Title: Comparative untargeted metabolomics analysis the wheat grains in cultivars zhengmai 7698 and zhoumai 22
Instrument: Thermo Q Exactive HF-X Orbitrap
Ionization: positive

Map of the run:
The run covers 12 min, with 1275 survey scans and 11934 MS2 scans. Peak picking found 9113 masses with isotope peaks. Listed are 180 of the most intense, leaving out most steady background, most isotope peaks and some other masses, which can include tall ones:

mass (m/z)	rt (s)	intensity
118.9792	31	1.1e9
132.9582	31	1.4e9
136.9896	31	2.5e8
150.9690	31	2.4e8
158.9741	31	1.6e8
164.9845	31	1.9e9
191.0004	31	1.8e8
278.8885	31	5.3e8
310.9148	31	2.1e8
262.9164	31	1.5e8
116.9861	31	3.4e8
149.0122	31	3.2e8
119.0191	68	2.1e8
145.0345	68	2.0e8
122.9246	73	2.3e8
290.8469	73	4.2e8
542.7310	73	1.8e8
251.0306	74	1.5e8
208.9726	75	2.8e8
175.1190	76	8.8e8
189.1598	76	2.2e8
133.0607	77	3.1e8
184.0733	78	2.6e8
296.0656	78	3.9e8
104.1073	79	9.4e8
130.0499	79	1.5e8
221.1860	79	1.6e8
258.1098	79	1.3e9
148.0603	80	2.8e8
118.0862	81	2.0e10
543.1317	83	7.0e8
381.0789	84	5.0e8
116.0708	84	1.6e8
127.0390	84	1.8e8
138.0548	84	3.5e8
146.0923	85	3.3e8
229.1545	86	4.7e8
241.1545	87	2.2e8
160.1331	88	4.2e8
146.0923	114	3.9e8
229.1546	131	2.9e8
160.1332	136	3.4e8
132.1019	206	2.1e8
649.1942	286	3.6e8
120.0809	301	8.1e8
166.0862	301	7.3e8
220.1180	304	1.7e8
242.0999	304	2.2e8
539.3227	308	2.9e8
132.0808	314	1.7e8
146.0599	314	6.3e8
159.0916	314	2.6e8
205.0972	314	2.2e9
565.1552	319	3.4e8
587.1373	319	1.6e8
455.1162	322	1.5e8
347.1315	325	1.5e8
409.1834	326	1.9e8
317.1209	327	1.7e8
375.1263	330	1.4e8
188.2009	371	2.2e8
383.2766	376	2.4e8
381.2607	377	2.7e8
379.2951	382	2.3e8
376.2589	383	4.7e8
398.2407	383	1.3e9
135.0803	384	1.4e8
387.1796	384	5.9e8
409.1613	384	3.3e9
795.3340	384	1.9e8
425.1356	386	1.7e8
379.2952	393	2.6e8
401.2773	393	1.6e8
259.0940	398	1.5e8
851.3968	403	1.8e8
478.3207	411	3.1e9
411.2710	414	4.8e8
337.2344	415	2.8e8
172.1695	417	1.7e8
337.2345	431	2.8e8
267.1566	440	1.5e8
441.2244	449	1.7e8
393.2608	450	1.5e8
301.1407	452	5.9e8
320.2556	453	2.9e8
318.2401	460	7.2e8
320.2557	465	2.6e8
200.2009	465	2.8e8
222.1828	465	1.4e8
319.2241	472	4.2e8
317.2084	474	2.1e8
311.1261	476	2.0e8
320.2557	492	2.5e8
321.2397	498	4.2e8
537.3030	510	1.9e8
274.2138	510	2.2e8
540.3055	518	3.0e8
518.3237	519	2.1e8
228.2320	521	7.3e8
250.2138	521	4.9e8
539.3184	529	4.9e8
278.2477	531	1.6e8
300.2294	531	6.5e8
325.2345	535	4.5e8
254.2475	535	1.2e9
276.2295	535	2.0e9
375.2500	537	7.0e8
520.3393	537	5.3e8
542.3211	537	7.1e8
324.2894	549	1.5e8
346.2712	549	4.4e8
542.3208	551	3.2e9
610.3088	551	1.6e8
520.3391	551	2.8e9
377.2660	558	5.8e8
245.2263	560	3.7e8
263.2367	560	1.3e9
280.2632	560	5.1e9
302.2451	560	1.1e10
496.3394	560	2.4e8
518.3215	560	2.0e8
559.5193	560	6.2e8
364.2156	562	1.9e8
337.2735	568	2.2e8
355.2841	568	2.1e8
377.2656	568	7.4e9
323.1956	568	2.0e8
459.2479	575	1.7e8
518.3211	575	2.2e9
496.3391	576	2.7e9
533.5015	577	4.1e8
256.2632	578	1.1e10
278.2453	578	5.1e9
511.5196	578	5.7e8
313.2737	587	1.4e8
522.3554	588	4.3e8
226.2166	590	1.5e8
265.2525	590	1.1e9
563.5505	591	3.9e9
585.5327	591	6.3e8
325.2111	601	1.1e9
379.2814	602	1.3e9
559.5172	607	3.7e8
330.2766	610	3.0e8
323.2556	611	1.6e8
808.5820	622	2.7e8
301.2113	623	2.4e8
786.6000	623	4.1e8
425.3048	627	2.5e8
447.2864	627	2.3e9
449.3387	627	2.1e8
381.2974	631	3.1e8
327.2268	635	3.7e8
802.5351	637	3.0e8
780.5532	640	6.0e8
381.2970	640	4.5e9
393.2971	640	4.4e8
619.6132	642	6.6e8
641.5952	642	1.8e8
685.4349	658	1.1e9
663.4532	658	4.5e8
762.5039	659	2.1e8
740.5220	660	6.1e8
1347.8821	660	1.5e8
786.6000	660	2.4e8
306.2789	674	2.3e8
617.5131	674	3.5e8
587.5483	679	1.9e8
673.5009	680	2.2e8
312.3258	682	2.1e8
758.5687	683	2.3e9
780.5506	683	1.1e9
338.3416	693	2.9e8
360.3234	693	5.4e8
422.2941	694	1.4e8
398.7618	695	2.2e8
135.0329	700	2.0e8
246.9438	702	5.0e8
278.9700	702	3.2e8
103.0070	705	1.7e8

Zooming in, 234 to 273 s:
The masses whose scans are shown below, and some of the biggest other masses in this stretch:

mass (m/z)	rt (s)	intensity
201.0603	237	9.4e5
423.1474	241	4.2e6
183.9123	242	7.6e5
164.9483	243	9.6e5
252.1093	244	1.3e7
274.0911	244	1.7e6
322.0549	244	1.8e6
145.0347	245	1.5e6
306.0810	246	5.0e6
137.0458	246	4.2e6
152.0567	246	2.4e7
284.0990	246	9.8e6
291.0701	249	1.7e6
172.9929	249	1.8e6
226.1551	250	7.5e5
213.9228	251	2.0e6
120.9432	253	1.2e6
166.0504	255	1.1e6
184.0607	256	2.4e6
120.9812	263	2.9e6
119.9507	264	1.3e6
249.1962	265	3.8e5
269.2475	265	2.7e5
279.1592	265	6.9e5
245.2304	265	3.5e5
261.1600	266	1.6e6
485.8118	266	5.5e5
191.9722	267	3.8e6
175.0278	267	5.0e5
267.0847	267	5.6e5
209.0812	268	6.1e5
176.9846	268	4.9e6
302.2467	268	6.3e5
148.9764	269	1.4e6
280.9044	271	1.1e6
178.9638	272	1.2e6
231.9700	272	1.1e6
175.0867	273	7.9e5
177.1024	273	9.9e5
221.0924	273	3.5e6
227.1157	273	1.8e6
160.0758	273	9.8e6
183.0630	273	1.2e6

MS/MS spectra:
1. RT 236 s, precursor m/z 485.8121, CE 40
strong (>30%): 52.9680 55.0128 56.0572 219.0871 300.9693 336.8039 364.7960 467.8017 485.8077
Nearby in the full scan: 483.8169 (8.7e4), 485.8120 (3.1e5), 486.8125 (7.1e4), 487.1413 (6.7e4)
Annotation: Reads as inorganic or metal-containing ion. Estimated probability 0.65.

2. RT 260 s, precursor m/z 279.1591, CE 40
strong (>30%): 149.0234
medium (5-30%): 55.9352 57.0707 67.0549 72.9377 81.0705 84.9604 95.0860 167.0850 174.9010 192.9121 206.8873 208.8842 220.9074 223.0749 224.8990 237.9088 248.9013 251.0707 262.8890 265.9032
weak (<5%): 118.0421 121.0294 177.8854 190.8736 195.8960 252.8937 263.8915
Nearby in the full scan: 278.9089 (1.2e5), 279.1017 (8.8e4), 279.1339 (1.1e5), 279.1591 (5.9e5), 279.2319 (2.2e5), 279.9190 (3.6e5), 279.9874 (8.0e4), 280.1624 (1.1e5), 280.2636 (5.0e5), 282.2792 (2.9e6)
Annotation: Tentatively Dibutyl phthalate, CCCCOC(=O)c1ccccc1C(=O)OCCCC or a related isomer (C16H22O4, [M+H]+). Estimated probability 0.58. The spectrum may be mixed.
Annotated peaks:
- m/z 167.0850 C13H11+
- m/z 149.0234 C8H5O3+ loss of C8H18O
- m/z 121.0294 C7H5O2+ loss of C9H18O2
- m/z 95.0860 C7H11+ loss of C9H12O4
- m/z 81.0705 C6H9+ loss of C10H14O4
- m/z 67.0549 C5H7+
- m/z 57.0707 C4H9+

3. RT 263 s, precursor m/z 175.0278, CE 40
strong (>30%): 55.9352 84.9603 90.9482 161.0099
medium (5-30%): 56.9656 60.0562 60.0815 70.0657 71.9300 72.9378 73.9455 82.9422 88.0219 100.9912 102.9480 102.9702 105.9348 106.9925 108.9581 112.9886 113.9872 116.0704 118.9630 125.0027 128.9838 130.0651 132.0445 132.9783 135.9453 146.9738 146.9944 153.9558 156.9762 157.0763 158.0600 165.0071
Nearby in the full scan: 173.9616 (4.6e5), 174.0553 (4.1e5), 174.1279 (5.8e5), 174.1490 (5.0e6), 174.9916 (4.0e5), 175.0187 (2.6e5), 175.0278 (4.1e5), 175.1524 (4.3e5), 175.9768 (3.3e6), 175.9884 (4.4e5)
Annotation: Reads as inorganic or metal-containing ion. Estimated probability 0.80. The spectrum may be mixed.

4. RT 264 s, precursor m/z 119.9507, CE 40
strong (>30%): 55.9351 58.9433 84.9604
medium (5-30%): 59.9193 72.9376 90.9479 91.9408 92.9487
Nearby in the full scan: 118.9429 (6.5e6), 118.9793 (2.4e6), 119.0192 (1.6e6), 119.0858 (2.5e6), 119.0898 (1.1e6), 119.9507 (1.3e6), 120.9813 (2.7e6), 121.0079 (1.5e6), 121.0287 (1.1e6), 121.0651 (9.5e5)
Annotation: Reads as inorganic or metal-containing ion. Estimated probability 0.80. The spectrum may be mixed.

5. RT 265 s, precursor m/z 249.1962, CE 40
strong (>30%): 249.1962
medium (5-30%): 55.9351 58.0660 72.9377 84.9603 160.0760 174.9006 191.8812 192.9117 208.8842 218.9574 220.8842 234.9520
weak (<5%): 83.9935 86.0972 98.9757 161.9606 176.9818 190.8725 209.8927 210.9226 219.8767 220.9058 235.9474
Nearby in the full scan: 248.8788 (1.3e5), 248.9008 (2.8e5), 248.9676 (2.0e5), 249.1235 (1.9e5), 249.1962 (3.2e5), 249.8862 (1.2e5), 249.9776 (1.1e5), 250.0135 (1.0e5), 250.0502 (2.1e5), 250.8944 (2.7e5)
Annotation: Reads as inorganic or metal-containing ion. Estimated probability 0.80. The spectrum may be mixed.

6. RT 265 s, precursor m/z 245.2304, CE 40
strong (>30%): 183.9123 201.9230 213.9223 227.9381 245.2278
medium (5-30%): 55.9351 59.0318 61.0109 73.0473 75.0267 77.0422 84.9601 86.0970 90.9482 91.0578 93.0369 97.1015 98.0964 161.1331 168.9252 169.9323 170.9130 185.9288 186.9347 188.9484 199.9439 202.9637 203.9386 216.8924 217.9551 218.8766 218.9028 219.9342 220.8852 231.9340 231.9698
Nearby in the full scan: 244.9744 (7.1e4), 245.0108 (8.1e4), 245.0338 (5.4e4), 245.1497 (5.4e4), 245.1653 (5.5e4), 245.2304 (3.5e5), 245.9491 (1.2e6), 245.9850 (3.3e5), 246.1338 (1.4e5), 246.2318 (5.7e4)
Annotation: Unknown. The spectrum may be mixed.

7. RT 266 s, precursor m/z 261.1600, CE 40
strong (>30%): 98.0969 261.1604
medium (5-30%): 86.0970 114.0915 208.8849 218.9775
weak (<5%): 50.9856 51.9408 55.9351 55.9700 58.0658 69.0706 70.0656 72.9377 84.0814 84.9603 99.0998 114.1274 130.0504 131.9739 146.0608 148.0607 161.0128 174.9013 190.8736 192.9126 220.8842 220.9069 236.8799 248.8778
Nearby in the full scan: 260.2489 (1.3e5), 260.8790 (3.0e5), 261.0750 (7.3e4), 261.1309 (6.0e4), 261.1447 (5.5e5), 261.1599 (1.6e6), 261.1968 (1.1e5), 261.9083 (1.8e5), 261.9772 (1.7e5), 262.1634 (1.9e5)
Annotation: Tentative formulas, best first: C15H21N2O2+ 0.67. Top candidate: [M+H]+ of C15H20N2O2. Under C15H21N2O2+: peaks explained: 114.0915 C6H12NO+, 98.0969 C6H12N+, 86.0970 C5H12N+, 84.0814 C5H10N+, 69.0706 C5H9+.

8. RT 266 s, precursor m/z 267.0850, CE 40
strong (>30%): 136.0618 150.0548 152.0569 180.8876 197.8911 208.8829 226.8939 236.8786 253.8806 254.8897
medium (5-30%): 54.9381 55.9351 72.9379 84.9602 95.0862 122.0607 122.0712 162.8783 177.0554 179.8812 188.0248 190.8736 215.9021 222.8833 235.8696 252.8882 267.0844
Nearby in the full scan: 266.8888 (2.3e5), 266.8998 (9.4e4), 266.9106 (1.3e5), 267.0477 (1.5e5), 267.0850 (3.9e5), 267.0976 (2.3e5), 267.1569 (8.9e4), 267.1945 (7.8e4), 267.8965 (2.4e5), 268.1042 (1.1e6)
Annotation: By mass alone: 136.0618 C5H6N5+, 122.0712 C6H8N3+, 122.0607 C7H8NO+, 95.0862 C7H11+. Often a marker: 136.0618 (protonated adenine); isomers are possible. The spectrum may be mixed.

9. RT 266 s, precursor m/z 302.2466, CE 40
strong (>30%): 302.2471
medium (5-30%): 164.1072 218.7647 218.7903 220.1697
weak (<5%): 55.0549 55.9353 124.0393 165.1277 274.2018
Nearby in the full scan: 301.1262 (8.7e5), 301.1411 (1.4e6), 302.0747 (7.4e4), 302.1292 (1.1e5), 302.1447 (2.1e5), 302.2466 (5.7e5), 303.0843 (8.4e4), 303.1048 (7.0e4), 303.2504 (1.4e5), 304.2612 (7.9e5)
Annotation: Tentative composition C20H32NO+. This scan alone may not settle the call.

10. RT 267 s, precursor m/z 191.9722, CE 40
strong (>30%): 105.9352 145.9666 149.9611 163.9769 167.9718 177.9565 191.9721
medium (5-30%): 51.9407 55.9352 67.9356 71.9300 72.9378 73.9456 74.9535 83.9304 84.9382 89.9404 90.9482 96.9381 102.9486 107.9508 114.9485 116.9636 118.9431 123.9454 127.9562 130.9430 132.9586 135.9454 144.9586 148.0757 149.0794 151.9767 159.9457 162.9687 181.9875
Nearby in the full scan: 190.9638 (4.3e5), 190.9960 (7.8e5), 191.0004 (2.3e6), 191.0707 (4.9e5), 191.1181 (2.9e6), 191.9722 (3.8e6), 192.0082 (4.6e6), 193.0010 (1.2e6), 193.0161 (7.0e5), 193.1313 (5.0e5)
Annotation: Reads as inorganic or metal-containing ion. Estimated probability 0.80. The spectrum may be mixed.

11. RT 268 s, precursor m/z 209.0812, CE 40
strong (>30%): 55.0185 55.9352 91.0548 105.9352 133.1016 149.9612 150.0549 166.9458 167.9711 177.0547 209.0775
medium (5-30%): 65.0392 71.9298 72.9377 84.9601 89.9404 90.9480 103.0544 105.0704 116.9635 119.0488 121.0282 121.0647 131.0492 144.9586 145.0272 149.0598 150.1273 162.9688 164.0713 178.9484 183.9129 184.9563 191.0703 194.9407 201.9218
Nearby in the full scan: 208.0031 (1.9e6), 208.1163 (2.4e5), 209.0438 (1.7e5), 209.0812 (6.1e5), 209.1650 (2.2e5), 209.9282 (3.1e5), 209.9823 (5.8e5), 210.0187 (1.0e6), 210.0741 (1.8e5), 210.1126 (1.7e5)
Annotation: Neutral losses: CH4O to 177.0547. By mass alone: 133.1016 C10H13+, 105.0704 C8H9+, 103.0544 C8H7+, 91.0548 C7H7+, 65.0392 C5H5+, 55.0185 C3H3O+. Often a marker: 91.0548 (benzyl or tropylium); isomers are possible. The spectrum may be mixed.

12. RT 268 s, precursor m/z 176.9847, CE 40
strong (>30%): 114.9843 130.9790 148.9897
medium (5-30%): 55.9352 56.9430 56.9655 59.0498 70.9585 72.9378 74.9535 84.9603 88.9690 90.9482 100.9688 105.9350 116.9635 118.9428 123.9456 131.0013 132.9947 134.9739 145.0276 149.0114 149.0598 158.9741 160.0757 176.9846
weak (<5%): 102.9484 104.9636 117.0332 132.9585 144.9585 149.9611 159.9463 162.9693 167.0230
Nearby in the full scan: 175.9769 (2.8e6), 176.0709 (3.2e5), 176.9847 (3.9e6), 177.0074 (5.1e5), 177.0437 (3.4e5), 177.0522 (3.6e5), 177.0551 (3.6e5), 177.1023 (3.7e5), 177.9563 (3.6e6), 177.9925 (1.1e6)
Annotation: Reads as inorganic or metal-containing ion. Estimated probability 0.80.

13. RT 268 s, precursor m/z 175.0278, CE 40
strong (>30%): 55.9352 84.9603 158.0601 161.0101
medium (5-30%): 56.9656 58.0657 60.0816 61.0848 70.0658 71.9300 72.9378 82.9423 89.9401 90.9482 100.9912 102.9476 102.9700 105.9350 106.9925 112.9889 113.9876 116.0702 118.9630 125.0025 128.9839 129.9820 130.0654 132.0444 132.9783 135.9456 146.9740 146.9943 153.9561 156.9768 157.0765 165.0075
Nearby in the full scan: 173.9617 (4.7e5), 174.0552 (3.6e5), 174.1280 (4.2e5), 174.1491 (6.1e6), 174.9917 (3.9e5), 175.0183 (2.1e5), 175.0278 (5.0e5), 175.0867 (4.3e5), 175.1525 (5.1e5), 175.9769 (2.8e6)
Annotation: Reads as inorganic or metal-containing ion. Estimated probability 0.80. The spectrum may be mixed.

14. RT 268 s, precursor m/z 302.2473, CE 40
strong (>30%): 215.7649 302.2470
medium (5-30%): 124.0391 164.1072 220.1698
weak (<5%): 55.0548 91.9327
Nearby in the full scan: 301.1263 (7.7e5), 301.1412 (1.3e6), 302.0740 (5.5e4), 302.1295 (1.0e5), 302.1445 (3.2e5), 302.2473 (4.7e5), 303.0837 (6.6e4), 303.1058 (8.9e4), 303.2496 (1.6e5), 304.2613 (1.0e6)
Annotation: Tentative composition C20H32NO+. This scan alone may not settle the call. The spectrum may be mixed.

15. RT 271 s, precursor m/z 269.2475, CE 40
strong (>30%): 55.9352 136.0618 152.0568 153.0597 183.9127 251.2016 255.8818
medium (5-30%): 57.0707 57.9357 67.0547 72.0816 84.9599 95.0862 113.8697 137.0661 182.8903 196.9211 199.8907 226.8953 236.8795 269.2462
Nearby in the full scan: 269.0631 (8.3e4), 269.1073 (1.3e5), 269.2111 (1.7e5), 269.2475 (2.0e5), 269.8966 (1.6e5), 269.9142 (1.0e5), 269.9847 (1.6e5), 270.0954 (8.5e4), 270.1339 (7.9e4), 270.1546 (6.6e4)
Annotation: By mass alone: 95.0862 C7H11+, 67.0547 C5H7+. The spectrum may be mixed.

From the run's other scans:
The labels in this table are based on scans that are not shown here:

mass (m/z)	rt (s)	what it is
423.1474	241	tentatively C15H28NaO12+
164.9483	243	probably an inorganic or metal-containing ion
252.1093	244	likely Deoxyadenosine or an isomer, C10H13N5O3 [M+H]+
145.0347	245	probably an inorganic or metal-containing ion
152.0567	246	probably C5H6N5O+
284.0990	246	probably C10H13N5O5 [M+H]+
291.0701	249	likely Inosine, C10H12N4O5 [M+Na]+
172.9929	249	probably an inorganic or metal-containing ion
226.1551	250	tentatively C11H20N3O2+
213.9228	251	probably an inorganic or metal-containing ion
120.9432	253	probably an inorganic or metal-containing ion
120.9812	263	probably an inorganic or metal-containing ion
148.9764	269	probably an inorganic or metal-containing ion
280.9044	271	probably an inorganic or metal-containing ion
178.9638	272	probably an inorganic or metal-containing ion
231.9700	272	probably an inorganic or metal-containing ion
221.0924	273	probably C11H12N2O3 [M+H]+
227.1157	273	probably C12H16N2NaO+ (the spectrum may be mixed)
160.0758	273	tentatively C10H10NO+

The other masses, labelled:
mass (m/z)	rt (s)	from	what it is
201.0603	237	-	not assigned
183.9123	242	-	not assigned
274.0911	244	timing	probably [M+Na]+ of the molecule that gives 252.1093 (likely Deoxyadenosine or an isomer)
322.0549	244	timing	probably [M+K]+ of the molecule that gives 284.0990 (C10H13N5O5)
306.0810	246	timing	probably [M+Na]+ of the molecule that gives 284.0990 (C10H13N5O5)
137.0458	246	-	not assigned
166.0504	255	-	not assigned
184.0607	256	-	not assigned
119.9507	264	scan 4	probably an inorganic or metal-containing ion
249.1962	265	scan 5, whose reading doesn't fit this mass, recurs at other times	not assigned (perhaps background, or a peak's tail)
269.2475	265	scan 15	not assigned
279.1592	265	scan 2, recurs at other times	tentatively Dibutyl phthalate or an isomer, C16H22O4 [M+H]+ (the spectrum may be mixed), usually a lab contaminant (perhaps background, or a peak's tail)
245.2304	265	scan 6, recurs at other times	not assigned (perhaps background, or a peak's tail)
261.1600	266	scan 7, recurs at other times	not assigned (perhaps background, or a peak's tail)
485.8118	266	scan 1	probably an inorganic or metal-containing ion
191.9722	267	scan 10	probably an inorganic or metal-containing ion
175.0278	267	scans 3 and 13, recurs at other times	probably an inorganic or metal-containing ion (perhaps background, or a peak's tail)
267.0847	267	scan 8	not assigned
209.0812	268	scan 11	not assigned
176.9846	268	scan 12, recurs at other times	probably an inorganic or metal-containing ion (perhaps background, or a peak's tail)
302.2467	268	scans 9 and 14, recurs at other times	tentatively C20H32NO+ (perhaps background, or a peak's tail)
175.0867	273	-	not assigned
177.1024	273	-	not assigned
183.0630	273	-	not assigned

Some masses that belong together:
- At 244 s, 2 masses probably come from one molecule, likely Deoxyadenosine or an isomer (C10H13N5O3): 252.1093 [M+H]+ and 274.0911 [M+Na]+.
- At 246 s, 3 masses probably come from one molecule, C10H13N5O5: 284.0990 [M+H]+, 306.0810 [M+Na]+ and 322.0549 [M+K]+.